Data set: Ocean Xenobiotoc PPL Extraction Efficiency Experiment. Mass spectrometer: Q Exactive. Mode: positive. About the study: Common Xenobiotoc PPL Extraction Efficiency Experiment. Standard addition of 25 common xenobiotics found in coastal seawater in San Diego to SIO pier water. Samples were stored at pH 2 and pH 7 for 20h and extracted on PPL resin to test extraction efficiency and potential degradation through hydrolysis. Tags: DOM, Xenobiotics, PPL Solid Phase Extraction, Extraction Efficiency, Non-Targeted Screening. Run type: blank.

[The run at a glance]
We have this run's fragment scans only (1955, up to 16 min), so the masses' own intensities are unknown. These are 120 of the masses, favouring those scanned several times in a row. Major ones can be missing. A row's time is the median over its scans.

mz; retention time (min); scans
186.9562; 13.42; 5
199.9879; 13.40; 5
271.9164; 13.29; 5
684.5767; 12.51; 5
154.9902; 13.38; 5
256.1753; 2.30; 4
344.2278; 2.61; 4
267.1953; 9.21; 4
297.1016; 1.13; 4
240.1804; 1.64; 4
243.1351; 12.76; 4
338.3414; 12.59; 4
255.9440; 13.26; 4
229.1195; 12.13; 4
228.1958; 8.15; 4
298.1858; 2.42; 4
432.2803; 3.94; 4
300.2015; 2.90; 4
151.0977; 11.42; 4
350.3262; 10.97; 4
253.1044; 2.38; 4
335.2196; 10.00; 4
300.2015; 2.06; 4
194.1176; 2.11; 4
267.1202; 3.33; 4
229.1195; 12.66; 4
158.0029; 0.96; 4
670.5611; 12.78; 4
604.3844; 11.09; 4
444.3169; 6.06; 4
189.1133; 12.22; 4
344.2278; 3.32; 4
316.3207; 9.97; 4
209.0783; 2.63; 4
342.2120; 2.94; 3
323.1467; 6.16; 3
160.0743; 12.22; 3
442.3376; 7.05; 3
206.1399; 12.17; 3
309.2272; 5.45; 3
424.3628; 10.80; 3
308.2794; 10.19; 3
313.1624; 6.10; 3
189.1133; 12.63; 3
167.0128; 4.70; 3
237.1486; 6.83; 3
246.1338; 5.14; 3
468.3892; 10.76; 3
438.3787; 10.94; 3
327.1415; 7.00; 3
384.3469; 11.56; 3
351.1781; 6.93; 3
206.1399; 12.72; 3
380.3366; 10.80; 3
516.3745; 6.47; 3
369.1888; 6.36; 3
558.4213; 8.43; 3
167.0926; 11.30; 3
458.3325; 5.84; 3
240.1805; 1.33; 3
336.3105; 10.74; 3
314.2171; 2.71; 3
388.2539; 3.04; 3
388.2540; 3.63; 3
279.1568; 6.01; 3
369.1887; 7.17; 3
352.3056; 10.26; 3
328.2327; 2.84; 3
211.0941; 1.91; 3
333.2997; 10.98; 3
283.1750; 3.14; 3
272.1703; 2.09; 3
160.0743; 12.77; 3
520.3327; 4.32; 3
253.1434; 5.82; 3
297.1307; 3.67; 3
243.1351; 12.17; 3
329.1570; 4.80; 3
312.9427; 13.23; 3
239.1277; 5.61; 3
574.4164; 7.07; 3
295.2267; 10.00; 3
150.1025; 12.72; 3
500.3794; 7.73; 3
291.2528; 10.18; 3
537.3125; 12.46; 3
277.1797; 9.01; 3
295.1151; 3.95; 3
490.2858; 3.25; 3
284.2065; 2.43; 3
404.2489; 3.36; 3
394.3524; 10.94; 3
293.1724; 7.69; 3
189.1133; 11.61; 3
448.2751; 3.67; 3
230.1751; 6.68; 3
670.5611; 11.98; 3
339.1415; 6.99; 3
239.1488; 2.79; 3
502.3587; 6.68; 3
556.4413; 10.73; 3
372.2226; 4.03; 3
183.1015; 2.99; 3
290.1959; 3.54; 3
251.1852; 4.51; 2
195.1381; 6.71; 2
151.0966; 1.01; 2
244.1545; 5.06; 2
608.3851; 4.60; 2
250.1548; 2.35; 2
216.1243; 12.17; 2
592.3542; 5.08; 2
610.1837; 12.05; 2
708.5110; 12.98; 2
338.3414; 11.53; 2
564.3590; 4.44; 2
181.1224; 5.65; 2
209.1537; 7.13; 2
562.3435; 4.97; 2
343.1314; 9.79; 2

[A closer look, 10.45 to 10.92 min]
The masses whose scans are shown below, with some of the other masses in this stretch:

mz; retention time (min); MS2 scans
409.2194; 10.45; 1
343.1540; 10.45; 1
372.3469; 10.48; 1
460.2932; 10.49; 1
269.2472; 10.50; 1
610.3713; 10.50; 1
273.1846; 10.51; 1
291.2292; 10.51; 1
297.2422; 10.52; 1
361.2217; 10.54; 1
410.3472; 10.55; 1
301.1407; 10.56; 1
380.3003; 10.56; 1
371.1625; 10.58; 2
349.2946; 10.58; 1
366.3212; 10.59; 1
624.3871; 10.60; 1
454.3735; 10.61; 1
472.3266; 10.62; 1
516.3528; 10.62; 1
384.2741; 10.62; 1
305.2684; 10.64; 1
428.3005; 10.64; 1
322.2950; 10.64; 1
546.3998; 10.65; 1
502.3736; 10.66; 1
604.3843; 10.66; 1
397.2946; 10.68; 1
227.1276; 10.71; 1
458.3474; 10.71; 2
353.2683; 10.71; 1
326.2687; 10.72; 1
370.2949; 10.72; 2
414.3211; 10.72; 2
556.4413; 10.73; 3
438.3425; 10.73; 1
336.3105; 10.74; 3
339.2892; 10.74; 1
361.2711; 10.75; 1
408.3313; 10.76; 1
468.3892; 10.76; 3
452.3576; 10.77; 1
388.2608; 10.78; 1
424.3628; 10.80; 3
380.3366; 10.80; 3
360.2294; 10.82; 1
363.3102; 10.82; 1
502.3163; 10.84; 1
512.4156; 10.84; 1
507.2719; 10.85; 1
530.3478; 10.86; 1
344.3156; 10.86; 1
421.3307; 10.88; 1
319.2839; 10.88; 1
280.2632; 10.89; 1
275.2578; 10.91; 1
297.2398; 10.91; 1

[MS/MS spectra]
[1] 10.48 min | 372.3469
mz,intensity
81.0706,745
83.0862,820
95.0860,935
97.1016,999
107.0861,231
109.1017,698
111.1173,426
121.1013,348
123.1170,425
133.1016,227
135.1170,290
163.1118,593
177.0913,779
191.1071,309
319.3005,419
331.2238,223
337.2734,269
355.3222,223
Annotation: Composition C22H46NO3+; not identified further.

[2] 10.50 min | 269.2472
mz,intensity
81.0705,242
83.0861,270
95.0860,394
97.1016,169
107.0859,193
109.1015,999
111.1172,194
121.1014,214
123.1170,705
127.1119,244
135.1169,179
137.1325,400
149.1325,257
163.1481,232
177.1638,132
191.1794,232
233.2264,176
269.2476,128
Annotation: Assigned product ions: 123.1170 C9H15+, 109.1015 C8H13+. C17H33O2+; most likely C17H32O2 as [M+H]+. No structure assigned.

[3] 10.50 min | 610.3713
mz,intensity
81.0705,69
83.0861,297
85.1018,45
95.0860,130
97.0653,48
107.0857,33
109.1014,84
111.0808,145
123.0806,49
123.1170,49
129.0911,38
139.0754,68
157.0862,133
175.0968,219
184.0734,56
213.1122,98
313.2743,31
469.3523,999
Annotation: Fragments: 469.3523 C27H49O6+, 175.0968 C8H15O4+, 157.0862 C8H13O3+, 111.0808 C7H11O+, 95.0860 C7H11+, 83.0861 C6H11+. Composition C29H57NO10P+; not identified further.

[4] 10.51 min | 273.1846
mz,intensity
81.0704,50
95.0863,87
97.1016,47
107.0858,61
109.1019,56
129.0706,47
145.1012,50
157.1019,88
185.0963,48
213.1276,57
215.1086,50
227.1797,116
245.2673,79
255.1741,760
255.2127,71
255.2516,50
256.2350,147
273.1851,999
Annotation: Peaks explained: 255.1741 C18H23O+, 227.1797 C17H23+, 213.1276 C15H17O+, 157.1019 C12H13+, 107.0858 C8H11+, 95.0863 C7H11+. Composition C18H25O2+; not identified further.

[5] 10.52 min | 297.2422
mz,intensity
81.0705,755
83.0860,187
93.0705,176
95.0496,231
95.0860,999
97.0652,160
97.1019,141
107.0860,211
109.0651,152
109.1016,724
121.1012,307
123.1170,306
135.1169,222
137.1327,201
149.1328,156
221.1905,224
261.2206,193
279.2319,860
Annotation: Composition C18H33O3+; not identified further.

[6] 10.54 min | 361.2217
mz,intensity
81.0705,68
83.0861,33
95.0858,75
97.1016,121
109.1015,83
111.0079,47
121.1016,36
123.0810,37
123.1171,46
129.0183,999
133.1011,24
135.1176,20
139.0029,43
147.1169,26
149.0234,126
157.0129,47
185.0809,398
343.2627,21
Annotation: Fragment formulas: 185.0809 C9H13O4+, 149.0234 C8H5O3+, 129.0183 C5H5O4+, 97.1016 C7H13+. Tributyl citrate, CCCCOC(=O)CC(O)(CC(=O)OCCCC)C(=O)OCCCC or a close isomer (C18H32O7, [M+H]+).
Chance of each structure for C18H32O7 [M+H]+: Tributyl citrate, CCCCOC(=O)CC(O)(CC(=O)OCCCC)C(=O)OCCCC, p=0.28 | tris(2-methylpropyl) 2-hydroxypropane-1,2,3-tricarboxylate, CC(C)COC(=O)CC(O)(CC(=O)OCC(C)C)C(=O)OCC(C)C, p=0.04 | not listed, p=0.68

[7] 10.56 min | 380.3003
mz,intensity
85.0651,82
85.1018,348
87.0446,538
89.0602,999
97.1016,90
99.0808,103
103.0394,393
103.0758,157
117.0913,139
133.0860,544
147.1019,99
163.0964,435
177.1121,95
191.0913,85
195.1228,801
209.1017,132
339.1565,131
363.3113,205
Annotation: Fragment formulas: 195.1228 C8H19O5+, 163.0964 C7H15O4+, 133.0860 C6H13O3+, 103.0394 C4H7O3+, 89.0602 C4H9O2+, 87.0446 C4H7O2+. C19H42NO6+; most likely C19H38O6 as [M+NH4]+. No structure assigned.
Chance of each structure for C19H38O6 [M+NH4]+: 2-[2-[2-(2-undecoxyethoxy)ethoxy]ethoxy]acetic acid, CCCCCCCCCCCOCCOCCOCCOCC(=O)O, p=0.11 | not listed, p=0.89

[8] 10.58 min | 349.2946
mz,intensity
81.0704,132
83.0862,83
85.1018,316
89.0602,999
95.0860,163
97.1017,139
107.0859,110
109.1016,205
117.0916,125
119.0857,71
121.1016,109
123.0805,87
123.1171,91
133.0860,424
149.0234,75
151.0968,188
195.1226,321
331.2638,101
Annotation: [M+H]+ of C19H40O5; a weak lead is 2-[2-[2-(2-undecoxyethoxy)ethoxy]ethoxy]ethanol, CCCCCCCCCCCOCCOCCOCCOCCO or something close to it.

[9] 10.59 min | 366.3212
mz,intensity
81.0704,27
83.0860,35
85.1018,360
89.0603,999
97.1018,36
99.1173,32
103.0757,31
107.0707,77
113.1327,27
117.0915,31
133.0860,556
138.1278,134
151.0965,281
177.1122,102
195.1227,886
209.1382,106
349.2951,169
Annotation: Elutes with scan 8, and the two masses fit one molecule, C19H40O5, as [M+H]+ there and [M+NH4]+ here. That would make the ion C19H44NO5+.
Chance of each structure for C19H40O5 [M+NH4]+: 2-[2-[2-(2-undecoxyethoxy)ethoxy]ethoxy]ethanol, CCCCCCCCCCCOCCOCCOCCOCCO, p=0.49 | not listed, p=0.51

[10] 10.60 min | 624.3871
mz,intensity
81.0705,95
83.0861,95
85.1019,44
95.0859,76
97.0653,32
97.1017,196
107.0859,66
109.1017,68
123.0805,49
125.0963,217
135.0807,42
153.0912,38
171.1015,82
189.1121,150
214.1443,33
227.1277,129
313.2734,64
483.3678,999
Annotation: Composition C30H59NO10P+; not identified further.

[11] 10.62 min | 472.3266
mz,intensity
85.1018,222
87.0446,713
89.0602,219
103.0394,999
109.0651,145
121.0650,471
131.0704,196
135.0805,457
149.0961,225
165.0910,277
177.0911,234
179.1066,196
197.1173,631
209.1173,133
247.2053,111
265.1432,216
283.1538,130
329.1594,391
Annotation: [M+NH4]+ of C25H42O7; a weak lead is CCCCCCCCCc1ccc(OCCOCCOCCOCCOCC(=O)O)cc1 or something close to it.
Chance of each structure for C25H42O7 [M+NH4]+: CCCCCCCCCc1ccc(OCCOCCOCCOCCOCC(=O)O)cc1, p=0.21 | CCC(C)CCC(CC)c1ccc(OCCOCCOCCOCCOCC(=O)O)cc1, p=0.09 | CCCCCCC(C)(C)c1ccc(OCCOCCOCCOCCOCC(=O)O)cc1 (in silico), p=0.05 | not listed, p=0.65

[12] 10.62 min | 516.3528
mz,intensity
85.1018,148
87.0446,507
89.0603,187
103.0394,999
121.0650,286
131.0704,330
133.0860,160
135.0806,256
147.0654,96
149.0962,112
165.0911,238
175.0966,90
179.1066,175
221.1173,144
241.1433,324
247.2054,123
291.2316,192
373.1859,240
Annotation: Assigned product ions: 241.1433 C13H21O4+, 135.0806 C9H11O+, 131.0704 C6H11O3+, 121.0650 C8H9O+, 103.0394 C4H7O3+, 87.0446 C4H7O2+. [M+NH4]+ of C27H46O8; a weak lead is CCCCCCCCCc1ccc(OCCOCCOCCOCCOCCOCC(=O)O)cc1 or something close to it.
Chance of each structure for C27H46O8 [M+NH4]+: CCCCCCCCCc1ccc(OCCOCCOCCOCCOCCOCC(=O)O)cc1, p=0.42 | CCC(C)CCC(CC)c1ccc(OCCOCCOCCOCCOCCOCC(=O)O)cc1, p=0.08 | not listed, p=0.50

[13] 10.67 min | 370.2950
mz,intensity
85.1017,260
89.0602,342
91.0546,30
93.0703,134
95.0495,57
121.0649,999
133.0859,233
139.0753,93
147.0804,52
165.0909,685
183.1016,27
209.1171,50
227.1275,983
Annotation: Fragments: 227.1275 C12H19O4+, 165.0909 C10H13O2+, 121.0649 C8H9O+. C21H40NO4+; most likely C21H36O4 as [M+NH4]+. No structure assigned. Class: Phenol ethers.
Chance of each structure for C21H36O4 [M+NH4]+: CCCCCCC(C)(C)c1ccc(OCCOCCOCCO)cc1, p=0.29 | not listed, p=0.71

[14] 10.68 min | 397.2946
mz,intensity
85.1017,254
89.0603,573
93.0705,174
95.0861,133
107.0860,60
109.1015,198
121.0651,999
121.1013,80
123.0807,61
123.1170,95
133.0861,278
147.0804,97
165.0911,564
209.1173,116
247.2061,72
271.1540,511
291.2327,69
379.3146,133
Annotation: C23H41O5+; most likely C23H40O5 as [M+H]+. No structure assigned.
Chance of each structure for C23H40O5 [M+H]+: CCCCCCC(C)(C)c1ccc(OCCOCCOCCOCCO)cc1, p=0.25 | nonoxynol 4, CCCCCCCCCc1ccc(OCCOCCOCCOCCO)cc1, p=0.19 | not listed, p=0.56

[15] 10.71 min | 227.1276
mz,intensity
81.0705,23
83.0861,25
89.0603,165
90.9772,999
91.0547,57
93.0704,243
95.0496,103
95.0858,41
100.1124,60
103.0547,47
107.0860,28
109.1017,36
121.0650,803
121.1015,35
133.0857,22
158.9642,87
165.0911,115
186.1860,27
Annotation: Fragment formulas: 165.0911 C10H13O2+, 121.0650 C8H9O+, 93.0704 C7H9+, 89.0603 C4H9O2+. Composition C12H19O4+; not identified further.

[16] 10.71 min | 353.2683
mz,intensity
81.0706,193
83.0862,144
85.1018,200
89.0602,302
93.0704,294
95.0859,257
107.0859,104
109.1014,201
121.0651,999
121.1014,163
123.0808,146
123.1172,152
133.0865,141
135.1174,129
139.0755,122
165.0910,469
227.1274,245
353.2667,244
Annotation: Elutes with scan 13, and together they fit one molecule, C21H36O4, as [M+NH4]+ there and [M+H]+ here. The ion is then C21H37O4+.
Chance of each structure for C21H36O4 [M+H]+: 2-[2-[2-(4-nonylphenoxy)ethoxy]ethoxy]ethanol, CCCCCCCCCc1ccc(OCCOCCOCCO)cc1, p=0.20 | not listed, p=0.80

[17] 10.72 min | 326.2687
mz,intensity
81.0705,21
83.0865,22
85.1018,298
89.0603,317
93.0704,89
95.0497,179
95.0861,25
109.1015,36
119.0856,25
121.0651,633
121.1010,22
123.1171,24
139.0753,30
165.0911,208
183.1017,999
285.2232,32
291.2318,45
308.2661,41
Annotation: Peaks explained: 183.1017 C10H15O3+, 121.0651 C8H9O+, 85.1018 C6H13+. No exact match. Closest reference: MG 18:3 ([M+NH4]+ 370.2952), shifted by -44.0262 (-C2H4O). Formula C19H32O3, [M+NH4]+. Treat the relationship as a lead only.

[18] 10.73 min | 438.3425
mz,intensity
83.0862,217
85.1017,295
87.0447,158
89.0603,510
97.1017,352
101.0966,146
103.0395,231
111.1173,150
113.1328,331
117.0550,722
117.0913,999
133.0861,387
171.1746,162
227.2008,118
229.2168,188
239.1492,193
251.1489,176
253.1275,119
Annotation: Assigned product ions: 117.0913 C6H13O2+, 117.0550 C5H9O3+, 89.0603 C4H9O2+. C22H48NO7+; most likely C22H44O7 as [M+NH4]+. No structure assigned.

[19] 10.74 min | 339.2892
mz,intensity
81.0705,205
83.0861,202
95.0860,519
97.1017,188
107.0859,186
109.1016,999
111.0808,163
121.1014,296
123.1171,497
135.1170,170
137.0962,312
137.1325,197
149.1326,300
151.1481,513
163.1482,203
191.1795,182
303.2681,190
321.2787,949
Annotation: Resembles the [M+H]+ spectrum of FA 18:2 (m/z 281.2475); the precursor differs by +C3H6O. Formula C21H38O3, [M+H]+. The formula is firmer than the structure.

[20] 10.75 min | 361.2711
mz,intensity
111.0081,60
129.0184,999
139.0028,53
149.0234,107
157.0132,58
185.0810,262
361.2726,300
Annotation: Elutes with scan 19, and the two masses fit one molecule, C21H38O3, as [M+H]+ there and [M+Na]+ here. So this ion is probably C21H38NaO3+.

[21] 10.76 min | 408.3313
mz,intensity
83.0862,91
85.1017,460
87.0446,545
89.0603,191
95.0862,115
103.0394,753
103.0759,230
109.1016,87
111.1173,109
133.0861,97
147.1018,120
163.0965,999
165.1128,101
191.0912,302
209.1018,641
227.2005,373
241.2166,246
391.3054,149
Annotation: C21H46NO6+; most likely C21H42O6 as [M+NH4]+. No structure assigned.
Chance of each structure for C21H42O6 [M+NH4]+: tridecyl 2-[2-[2-(2-hydroxyethoxy)ethoxy]ethoxy]acetate, CCCCCCCCCCCCCOC(=O)COCCOCCOCCO, p=0.14 | 2-[2-[2-(2-tridecoxyethoxy)ethoxy]ethoxy]acetic acid, CCCCCCCCCCCCCOCCOCCOCCOCC(=O)O, p=0.08 | not listed, p=0.78

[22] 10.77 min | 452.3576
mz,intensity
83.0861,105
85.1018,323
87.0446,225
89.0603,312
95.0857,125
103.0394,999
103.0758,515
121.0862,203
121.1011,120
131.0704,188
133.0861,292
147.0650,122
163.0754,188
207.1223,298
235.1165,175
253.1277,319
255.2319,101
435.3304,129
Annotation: Fragments: 133.0861 C6H13O3+, 103.0758 C5H11O2+, 103.0394 C4H7O3+, 89.0603 C4H9O2+, 87.0446 C4H7O2+, 85.1018 C6H13+. C23H50NO7+; most likely C23H46O7 as [M+NH4]+. No structure assigned.
Chance of each structure for C23H46O7 [M+NH4]+: CCCCCCCCCCCCCOC(=O)COCCOCCOCCOCCO, p=0.42 | CCCCCCCCCCCCCOCCOCCOCCOCCOCC(=O)O, p=0.05 | not listed, p=0.53

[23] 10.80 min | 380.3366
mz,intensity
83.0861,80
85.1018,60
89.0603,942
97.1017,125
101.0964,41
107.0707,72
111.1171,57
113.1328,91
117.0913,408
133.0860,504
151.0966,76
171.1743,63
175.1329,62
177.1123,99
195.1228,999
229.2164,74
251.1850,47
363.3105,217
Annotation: Peaks explained: 363.3105 C20H43O5+, 195.1228 C8H19O5+, 117.0913 C6H13O2+. Likely 3,6,9,12-Tetraoxatetracosan-1-ol, CCCCCCCCCCCCOCCOCCOCCOCCO or a close isomer (C20H42O5, [M+NH4]+).

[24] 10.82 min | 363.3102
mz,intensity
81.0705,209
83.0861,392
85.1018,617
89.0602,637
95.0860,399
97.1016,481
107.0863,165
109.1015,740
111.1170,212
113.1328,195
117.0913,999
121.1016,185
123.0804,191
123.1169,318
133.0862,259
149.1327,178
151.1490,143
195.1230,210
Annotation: Comes out with scan 23, and together they fit one molecule, C20H42O5, as [M+NH4]+ there and [M+H]+ here. The ion is then C20H43O5+.
Chance of each structure for C20H42O5 [M+H]+: CCCCCCCCOCC(C)OCC(C)OCC(C)OCC(C)O, p=0.10 | not listed, p=0.90

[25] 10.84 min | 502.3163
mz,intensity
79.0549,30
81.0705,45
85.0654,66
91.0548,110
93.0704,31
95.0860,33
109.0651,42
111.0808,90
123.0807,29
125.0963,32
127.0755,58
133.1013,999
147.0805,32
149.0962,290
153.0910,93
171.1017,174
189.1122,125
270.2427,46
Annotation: Level 3: C29H40O6 | [M+NH4]+ | CCCc1ccc(C2OC(C(O)CO)C3OC(c4ccc(CCC)cc4)OC(CCC)C3O2)cc1 or isomer

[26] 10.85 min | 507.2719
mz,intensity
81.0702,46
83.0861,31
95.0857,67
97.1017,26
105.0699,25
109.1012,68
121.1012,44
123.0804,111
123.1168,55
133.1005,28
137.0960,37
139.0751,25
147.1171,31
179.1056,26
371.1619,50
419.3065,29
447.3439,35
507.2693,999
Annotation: Comes out with scan 25, and the two masses fit one molecule, C29H40O6, as [M+NH4]+ there and [M+Na]+ here. Without that clue: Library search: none. No confident formula. Low-mass fragments fit 123.1168 C9H15+, 121.1012 C9H13+, 109.1012 C8H13+, 95.0857 C7H11+, 81.0702 C6H9+.

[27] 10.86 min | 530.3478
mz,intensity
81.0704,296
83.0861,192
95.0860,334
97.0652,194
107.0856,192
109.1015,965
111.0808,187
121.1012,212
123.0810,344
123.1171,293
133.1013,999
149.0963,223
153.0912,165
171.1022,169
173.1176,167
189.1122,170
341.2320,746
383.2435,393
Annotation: Assigned ions: 383.2435 C21H35O6+, 341.2320 C19H33O5+, 133.1013 C10H13+, 109.1015 C8H13+. Tentative composition C31H48NO6+.

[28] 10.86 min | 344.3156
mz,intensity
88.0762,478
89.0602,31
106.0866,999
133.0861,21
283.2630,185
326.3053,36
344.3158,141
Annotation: Likely N,N-bis(2-hydroxyethyl)hexadecanamide, CCCCCCCCCCCCCCCC(=O)N(CCO)CCO or a close isomer (C20H41NO3, [M+H]+). Class: Fatty Acyls.

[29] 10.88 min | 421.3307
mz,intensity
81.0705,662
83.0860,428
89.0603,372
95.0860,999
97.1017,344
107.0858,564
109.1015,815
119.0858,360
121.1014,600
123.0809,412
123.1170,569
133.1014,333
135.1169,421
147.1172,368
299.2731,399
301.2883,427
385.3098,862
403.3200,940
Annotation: Composition C26H45O4+; not identified further.

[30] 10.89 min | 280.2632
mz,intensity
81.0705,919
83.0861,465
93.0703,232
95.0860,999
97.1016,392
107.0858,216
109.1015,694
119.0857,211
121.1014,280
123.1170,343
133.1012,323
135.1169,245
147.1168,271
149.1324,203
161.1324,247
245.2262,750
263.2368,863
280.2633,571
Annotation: Composition C18H34NO+; not identified further.

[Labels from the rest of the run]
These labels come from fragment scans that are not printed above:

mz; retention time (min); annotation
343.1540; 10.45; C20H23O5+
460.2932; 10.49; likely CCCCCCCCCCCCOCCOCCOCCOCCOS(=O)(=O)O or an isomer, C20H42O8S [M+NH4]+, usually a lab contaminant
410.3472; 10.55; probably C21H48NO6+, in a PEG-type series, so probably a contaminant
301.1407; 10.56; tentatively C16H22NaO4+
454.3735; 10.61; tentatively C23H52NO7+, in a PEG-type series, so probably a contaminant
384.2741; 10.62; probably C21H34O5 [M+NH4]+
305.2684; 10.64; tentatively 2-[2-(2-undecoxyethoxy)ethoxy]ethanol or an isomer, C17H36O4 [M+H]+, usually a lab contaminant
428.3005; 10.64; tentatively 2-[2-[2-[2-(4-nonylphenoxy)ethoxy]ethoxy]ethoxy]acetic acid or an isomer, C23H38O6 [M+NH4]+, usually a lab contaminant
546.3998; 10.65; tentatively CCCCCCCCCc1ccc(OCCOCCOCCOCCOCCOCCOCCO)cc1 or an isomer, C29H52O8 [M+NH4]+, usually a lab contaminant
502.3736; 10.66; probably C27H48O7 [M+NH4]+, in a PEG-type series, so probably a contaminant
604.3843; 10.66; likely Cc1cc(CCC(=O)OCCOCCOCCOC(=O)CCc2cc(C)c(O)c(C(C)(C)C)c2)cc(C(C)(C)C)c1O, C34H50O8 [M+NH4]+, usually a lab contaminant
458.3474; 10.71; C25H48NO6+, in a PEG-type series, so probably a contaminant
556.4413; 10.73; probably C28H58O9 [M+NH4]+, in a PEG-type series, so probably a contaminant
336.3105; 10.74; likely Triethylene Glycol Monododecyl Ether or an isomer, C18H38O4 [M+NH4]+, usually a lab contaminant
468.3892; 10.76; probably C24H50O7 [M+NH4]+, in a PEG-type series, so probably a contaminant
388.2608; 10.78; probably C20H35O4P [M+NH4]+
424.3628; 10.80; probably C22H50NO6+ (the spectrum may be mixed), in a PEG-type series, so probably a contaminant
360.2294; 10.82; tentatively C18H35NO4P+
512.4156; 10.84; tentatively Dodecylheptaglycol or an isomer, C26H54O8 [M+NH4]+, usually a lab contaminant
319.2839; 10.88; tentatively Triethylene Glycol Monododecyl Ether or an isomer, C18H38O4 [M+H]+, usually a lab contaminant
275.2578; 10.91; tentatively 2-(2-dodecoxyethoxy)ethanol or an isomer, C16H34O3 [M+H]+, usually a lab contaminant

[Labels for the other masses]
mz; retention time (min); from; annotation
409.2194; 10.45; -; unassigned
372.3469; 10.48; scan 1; C22H46NO3+
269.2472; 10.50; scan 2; probably C17H32O2 [M+H]+
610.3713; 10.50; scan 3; C29H57NO10P+
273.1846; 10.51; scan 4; C18H25O2+
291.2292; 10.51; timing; probably [M+Na]+ of the molecule that gives 269.2472 (C17H32O2)
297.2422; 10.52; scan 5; C18H33O3+
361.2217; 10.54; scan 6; Tributyl citrate or an isomer, C18H32O7 [M+H]+, usually a lab contaminant
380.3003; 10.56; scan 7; probably C19H38O6 [M+NH4]+
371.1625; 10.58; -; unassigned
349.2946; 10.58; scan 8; tentatively 2-[2-[2-(2-undecoxyethoxy)ethoxy]ethoxy]ethanol or an isomer, C19H40O5 [M+H]+, usually a lab contaminant
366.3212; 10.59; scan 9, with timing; probably [M+NH4]+ of the molecule that gives 349.2946 (C19H40O5), usually a lab contaminant
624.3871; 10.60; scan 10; C30H59NO10P+
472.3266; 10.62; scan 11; tentatively CCCCCCCCCc1ccc(OCCOCCOCCOCCOCC(=O)O)cc1 or an isomer, C25H42O7 [M+NH4]+, usually a lab contaminant
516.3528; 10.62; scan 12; tentatively CCCCCCCCCc1ccc(OCCOCCOCCOCCOCCOCC(=O)O)cc1 or an isomer, C27H46O8 [M+NH4]+, usually a lab contaminant
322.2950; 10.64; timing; probably [M+NH4]+ of the molecule that gives 305.2684 (tentatively 2-[2-(2-undecoxyethoxy)ethoxy]ethanol or an isomer), usually a lab contaminant
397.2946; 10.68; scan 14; probably C23H40O5 [M+H]+
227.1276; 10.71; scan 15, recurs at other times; C12H19O4+ (perhaps background, or a peak's tail)
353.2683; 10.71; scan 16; probably C21H36O4 [M+H]+
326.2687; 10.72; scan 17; probably C19H32O3 [M+NH4]+, in a PEG-type series, so probably a contaminant
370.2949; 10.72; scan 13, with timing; probably [M+NH4]+ of the molecule that gives 353.2683 (C21H36O4)
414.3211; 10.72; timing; probably [M+NH4]+ of the molecule that gives 397.2946 (C23H40O5)
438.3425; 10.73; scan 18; probably C22H44O7 [M+NH4]+
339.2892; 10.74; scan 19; probably C21H38O3 [M+H]+
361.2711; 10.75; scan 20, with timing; probably [M+Na]+ of the molecule that gives 339.2892 (C21H38O3)
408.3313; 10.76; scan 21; probably C21H42O6 [M+NH4]+
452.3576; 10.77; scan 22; probably C23H46O7 [M+NH4]+
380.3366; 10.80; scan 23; likely 3,6,9,12-Tetraoxatetracosan-1-ol or an isomer, C20H42O5 [M+NH4]+, usually a lab contaminant
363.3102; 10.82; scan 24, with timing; probably [M+H]+ of the molecule that gives 380.3366 (likely 3,6,9,12-Tetraoxatetracosan-1-ol or an isomer), usually a lab contaminant
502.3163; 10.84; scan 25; tentatively CCCc1ccc(C2OC(C(O)CO)C3OC(c4ccc(CCC)cc4)OC(CCC)C3O2)cc1 or an isomer, C29H40O6 [M+NH4]+
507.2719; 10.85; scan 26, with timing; probably [M+Na]+ of the molecule that gives 502.3163 (C29H40O6)
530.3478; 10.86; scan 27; tentatively C31H48NO6+
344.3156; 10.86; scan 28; likely N,N-bis(2-hydroxyethyl)hexadecanamide or an isomer, C20H41NO3 [M+H]+, usually a lab contaminant
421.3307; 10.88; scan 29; C26H45O4+
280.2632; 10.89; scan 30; C18H34NO+
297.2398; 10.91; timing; probably [M+Na]+ of the molecule that gives 275.2578 (tentatively 2-(2-dodecoxyethoxy)ethanol or an isomer), usually a lab contaminant

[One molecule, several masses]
- At 10.50 min, 2 masses probably come from one molecule, C17H32O2: 269.2472 [M+H]+ and 291.2292 [M+Na]+.
- At 10.58 min, 2 masses probably come from one molecule, tentatively 2-[2-[2-(2-undecoxyethoxy)ethoxy]ethoxy]ethanol or an isomer (C19H40O5), usually a lab contaminant: 349.2946 [M+H]+ and 366.3212 [M+NH4]+.
- At 10.64 min, 2 masses probably come from one molecule, tentatively 2-[2-(2-undecoxyethoxy)ethoxy]ethanol or an isomer (C17H36O4), usually a lab contaminant: 305.2684 [M+H]+ and 322.2950 [M+NH4]+.
- At 10.68 min, 2 masses probably come from one molecule, C23H40O5: 397.2946 [M+H]+ and 414.3211 [M+NH4]+.
- At 10.71 min, 2 masses probably come from one molecule, C21H36O4: 353.2683 [M+H]+ and 370.2949 [M+NH4]+.
- At 10.74 min, 2 masses probably come from one molecule, C21H38O3: 339.2892 [M+H]+ and 361.2711 [M+Na]+.
- At 10.80 min, 2 masses probably come from one molecule, likely 3,6,9,12-Tetraoxatetracosan-1-ol or an isomer (C20H42O5), usually a lab contaminant: 380.3366 [M+NH4]+ and 363.3102 [M+H]+.
- At 10.84 min, 2 masses probably come from one molecule, tentatively CCCc1ccc(C2OC(C(O)CO)C3OC(c4ccc(CCC)cc4)OC(CCC)C3O2)cc1 or an isomer (C29H40O6): 502.3163 [M+NH4]+ and 507.2719 [M+Na]+.
- At 10.91 min, 2 masses probably come from one molecule, tentatively 2-(2-dodecoxyethoxy)ethanol or an isomer (C16H34O3), usually a lab contaminant: 275.2578 [M+H]+ and 297.2398 [M+Na]+.